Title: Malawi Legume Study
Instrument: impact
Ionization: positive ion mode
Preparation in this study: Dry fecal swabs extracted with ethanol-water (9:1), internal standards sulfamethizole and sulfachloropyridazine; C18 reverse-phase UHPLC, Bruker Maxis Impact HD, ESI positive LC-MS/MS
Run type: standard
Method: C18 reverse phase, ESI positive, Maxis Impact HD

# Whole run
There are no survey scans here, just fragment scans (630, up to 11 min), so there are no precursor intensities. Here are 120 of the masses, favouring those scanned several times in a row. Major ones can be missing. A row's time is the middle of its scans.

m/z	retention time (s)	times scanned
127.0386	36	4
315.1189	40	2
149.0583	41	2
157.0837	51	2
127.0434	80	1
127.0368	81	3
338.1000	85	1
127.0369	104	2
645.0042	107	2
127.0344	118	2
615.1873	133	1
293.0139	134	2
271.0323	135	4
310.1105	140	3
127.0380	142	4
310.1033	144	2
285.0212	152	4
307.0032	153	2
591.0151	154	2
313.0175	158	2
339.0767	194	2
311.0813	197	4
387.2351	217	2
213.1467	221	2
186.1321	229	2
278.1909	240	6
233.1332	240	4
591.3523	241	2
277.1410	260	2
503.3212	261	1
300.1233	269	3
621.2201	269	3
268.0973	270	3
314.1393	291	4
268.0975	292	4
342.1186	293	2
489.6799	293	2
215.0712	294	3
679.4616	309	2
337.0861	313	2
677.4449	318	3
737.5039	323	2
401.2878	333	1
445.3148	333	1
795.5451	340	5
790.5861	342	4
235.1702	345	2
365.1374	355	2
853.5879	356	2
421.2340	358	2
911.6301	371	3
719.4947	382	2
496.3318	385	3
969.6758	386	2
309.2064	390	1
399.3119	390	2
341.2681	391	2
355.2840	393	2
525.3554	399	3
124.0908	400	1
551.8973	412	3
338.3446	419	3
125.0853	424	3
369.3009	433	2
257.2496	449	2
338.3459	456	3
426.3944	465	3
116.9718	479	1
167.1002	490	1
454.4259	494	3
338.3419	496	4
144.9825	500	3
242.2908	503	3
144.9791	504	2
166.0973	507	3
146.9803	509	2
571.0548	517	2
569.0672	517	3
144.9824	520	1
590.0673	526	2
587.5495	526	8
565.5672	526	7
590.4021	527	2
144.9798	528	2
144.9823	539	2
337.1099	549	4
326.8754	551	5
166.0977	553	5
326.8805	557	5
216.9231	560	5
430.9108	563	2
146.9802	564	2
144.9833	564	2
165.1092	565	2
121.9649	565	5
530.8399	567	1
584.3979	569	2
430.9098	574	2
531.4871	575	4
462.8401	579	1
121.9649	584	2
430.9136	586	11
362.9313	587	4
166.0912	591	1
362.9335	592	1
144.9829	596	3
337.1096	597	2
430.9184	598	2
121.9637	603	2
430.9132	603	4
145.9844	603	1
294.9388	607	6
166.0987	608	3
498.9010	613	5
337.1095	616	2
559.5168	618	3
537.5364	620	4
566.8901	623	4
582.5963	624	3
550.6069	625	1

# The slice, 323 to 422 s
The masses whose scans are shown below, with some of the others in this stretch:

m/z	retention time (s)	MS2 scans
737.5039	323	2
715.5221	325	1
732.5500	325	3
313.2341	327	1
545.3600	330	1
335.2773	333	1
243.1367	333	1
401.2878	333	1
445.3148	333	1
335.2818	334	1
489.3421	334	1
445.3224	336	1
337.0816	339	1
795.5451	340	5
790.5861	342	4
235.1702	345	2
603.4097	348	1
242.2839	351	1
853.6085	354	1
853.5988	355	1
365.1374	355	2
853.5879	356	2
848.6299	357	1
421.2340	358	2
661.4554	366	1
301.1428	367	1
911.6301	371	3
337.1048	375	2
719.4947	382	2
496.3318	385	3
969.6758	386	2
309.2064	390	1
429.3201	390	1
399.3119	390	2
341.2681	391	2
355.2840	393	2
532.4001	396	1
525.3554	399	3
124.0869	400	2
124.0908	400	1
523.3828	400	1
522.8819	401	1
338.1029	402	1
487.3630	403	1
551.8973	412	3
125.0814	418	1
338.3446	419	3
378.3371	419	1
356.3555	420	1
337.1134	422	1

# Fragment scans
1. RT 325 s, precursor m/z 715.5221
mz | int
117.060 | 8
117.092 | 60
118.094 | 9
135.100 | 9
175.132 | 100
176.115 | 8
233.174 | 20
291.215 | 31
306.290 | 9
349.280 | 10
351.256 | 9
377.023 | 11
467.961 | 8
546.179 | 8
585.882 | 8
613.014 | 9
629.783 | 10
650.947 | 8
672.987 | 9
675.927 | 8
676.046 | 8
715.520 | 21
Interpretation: [M+H]+ of C36H74O13, probably PPG (12), CC(O)COC(C)COC(C)COC(C)COC(C)COC(C)COC(C)COC(C)COC(C)COC(C)COC(C)COC(C)CO. Estimated probability 0.85.
Ranked candidates for C36H74O13 [M+H]+:
PPG (12), CC(O)COC(C)COC(C)COC(C)COC(C)COC(C)COC(C)COC(C)COC(C)COC(C)COC(C)COC(C)CO 85%
none of these 15%
Annotated peaks:
715.520: C36H75O13+ (precursor)
351.256: C21H35O4+
291.215: C15H31O5+
233.174: C12H25O4+
175.132: C9H19O3+
117.092: C6H13O2+

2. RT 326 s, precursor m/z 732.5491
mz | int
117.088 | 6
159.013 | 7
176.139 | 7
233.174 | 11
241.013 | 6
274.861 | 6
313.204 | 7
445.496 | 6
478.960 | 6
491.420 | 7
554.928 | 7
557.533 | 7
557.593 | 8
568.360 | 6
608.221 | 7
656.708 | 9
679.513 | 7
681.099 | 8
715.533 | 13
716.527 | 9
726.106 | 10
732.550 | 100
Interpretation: Elutes with scan 1, and the two masses fit one molecule, C36H74O13, as [M+H]+ there and [M+NH4]+ here. That would make the ion C36H78NO13+.

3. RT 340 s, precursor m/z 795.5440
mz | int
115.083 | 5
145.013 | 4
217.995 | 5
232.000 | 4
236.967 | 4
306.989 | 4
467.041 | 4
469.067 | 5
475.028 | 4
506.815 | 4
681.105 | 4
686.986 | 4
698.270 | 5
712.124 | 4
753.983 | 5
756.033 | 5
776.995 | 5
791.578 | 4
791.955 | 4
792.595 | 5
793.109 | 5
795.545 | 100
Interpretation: Tentative composition C39H80NaO14+. This ion alone may not settle the call.

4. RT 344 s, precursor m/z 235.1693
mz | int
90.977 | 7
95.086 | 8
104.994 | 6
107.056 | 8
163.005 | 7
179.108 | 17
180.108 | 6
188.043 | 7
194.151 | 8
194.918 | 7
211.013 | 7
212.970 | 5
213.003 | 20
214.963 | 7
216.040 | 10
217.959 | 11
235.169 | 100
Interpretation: Tentative composition C15H23O2+. This scan alone may not settle the call.

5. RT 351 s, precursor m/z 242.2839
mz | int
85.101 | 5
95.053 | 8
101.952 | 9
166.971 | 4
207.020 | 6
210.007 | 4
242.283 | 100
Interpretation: Tentative composition C16H36N+.

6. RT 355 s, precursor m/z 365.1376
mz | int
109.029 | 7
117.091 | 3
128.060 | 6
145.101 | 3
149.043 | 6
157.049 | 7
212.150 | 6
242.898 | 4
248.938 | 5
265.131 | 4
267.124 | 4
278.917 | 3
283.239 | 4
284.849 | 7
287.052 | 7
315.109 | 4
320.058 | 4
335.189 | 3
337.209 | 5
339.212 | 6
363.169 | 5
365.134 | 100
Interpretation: The ion is C20H22NaO5+. This ion alone may not settle the call.

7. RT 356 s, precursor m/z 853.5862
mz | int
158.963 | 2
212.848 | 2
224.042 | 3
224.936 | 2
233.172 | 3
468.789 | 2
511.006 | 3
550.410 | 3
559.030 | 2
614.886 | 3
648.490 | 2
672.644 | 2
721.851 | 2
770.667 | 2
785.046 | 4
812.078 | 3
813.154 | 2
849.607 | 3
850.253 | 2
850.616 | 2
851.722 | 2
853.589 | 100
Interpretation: The ion is C42H86NaO15+. This ion alone may not settle the call.

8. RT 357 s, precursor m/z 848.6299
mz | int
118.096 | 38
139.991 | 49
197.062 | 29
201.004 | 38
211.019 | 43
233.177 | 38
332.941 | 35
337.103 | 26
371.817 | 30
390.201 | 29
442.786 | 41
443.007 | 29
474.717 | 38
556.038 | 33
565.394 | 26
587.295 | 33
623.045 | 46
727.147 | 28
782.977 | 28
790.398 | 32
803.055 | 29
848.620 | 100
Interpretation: Tentative composition C42H90NO15+. This ion alone may not settle the call. Much of the strong signal is not assigned to this ion.

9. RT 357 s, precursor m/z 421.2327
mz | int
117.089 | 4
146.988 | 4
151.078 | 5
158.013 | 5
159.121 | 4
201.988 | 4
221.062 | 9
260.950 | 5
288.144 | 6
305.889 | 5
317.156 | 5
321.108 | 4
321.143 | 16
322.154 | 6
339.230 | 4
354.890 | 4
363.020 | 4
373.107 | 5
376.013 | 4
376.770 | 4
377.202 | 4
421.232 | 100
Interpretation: Tentative composition C18H39NaO7P+. This scan alone may not settle the call.

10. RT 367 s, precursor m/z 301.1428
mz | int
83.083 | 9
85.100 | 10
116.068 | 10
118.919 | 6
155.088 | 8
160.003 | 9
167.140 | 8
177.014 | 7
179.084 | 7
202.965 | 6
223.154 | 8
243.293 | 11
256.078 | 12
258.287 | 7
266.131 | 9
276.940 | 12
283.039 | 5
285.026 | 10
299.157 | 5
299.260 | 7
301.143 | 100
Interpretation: Tentative composition C16H22NaO4+. This scan alone may not settle the call.

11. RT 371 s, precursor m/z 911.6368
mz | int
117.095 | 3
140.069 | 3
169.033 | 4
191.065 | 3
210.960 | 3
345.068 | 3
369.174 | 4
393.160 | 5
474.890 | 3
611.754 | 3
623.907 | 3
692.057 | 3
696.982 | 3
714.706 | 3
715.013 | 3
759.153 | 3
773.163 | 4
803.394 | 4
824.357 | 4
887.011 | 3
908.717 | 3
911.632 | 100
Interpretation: Tentative composition C45H92NaO16+. This ion alone may not settle the call.

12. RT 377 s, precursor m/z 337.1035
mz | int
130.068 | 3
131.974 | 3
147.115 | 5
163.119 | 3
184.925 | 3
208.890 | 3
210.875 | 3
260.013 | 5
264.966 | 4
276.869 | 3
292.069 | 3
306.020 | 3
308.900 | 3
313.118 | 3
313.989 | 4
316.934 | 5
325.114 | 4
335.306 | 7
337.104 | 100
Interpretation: Tentative composition C18H18NaO5+. This ion alone may not settle the call.

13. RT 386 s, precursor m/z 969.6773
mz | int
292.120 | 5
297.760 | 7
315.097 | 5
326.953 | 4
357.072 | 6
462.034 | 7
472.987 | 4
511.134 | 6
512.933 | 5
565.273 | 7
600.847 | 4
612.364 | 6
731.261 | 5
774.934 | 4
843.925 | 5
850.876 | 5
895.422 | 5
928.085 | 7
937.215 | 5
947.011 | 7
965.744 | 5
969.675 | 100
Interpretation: Tentative composition C48H98NaO17+. This ion alone may not settle the call.

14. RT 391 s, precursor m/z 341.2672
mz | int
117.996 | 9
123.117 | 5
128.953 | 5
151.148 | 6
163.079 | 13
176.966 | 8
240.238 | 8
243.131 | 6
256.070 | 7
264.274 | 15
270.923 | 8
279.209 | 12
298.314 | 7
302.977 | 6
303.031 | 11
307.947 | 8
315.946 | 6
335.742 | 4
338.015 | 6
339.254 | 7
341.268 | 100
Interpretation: Tentative composition C20H37O4+. This scan alone may not settle the call.

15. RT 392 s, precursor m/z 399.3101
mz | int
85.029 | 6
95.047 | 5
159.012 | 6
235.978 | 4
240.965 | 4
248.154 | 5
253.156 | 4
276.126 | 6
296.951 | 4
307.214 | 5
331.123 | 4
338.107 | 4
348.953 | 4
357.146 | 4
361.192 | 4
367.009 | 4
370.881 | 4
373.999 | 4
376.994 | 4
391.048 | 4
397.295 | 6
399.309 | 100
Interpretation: Tentative composition C21H44NaO5+. This ion alone may not settle the call.

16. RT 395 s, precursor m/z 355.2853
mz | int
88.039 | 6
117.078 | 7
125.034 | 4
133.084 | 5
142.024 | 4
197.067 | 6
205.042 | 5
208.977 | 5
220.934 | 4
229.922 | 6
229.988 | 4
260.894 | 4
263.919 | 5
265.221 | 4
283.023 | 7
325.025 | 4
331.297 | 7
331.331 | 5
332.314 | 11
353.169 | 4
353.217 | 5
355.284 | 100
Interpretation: Tentative composition C21H39O4+. This scan alone may not settle the call.

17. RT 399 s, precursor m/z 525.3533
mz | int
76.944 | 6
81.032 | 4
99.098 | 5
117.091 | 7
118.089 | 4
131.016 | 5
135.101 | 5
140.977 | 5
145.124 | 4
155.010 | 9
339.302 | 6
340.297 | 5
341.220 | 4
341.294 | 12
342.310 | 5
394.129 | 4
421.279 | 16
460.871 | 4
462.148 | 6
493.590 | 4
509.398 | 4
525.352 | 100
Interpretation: Unassigned.

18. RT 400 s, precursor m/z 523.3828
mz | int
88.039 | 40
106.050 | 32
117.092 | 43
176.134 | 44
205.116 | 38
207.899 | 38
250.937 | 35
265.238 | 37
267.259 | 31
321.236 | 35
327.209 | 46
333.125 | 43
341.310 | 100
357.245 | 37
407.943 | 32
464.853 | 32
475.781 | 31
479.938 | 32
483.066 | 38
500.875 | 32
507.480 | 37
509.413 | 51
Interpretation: No annotation.

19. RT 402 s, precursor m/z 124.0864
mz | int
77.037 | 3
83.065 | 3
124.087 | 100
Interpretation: The ion is C6H10N3+. This scan alone may not settle the call.

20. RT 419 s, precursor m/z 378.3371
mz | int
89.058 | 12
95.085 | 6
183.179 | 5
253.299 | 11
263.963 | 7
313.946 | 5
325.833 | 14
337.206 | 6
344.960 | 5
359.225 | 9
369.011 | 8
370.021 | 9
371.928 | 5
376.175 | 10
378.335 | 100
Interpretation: Tentative composition C22H45NNaO2+. This ion alone may not settle the call.

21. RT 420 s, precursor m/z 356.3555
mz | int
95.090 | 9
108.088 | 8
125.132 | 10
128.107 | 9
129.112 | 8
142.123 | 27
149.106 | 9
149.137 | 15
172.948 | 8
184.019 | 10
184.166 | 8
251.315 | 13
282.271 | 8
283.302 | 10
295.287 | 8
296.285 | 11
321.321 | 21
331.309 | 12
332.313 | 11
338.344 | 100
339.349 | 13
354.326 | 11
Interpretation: C22H46NO2+; most likely C22H45NO2 as [M+H]+. No structure assigned. This scan alone may not settle the call. Estimated probability 0.73.
Annotated peaks:
338.344: C22H44NO+ loss of H2O
283.302: C19H39O+ loss of C3H7NO
142.123: C8H16NO+
128.107: C7H14NO+
125.132: C9H17+

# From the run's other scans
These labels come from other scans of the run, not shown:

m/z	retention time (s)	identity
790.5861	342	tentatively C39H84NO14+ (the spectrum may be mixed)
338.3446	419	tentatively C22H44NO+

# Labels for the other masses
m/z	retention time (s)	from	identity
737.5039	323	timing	probably [M+Na]+ of the molecule that gives 715.5221 (likely PPG (12)), usually a lab contaminant
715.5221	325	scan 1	likely PPG (12), C36H74O13 [M+H]+, usually a lab contaminant
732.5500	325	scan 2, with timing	probably [M+NH4]+ of the molecule that gives 715.5221 (likely PPG (12)), usually a lab contaminant
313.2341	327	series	probably an ethoxylated polymer, in a series 44.026 Da apart in neutral mass
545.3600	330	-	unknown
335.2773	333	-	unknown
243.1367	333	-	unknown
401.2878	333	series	probably an ethoxylated polymer, in a series 44.026 Da apart in neutral mass
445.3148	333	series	probably an ethoxylated polymer, in a series 44.026 Da apart in neutral mass
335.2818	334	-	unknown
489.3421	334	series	probably an ethoxylated polymer, in a series 44.026 Da apart in neutral mass
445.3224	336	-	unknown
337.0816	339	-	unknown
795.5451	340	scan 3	tentatively C39H80NaO14+
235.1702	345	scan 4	tentatively C15H23O2+
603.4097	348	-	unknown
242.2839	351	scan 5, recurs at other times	tentatively C16H36N+ (perhaps background, or a peak's tail)
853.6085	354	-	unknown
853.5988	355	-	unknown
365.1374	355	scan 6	probably C20H22NaO5+
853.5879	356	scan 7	probably C42H86NaO15+
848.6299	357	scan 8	tentatively C42H90NO15+ (the spectrum may be mixed)
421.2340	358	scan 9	tentatively C18H39NaO7P+
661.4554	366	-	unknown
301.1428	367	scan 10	tentatively C16H22NaO4+
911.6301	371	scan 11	tentatively C45H92NaO16+
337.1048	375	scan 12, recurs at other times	tentatively C18H18NaO5+ (perhaps background, or a peak's tail)
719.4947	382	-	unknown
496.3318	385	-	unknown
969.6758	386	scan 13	tentatively C48H98NaO17+
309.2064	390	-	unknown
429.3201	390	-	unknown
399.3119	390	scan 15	tentatively C21H44NaO5+
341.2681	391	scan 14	tentatively C20H37O4+
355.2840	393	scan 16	tentatively C21H39O4+
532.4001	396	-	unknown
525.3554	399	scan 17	unknown
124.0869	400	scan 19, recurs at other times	probably C6H10N3+ (perhaps background, or a peak's tail)
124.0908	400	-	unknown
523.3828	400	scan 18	unknown
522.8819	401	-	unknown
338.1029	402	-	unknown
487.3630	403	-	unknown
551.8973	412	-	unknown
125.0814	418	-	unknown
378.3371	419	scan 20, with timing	probably [M+Na]+ of the molecule that gives 356.3555 (C22H45NO2)
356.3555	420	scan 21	probably C22H45NO2 [M+H]+
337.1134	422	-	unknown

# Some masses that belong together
- At 325 s, 3 masses probably come from one molecule, likely PPG (12) (C36H74O13), usually a lab contaminant: 715.5221 [M+H]+, 737.5039 [M+Na]+ and 732.5500 [M+NH4]+.
- At 420 s, 2 masses probably come from one molecule, C22H45NO2: 356.3555 [M+H]+ and 378.3371 [M+Na]+.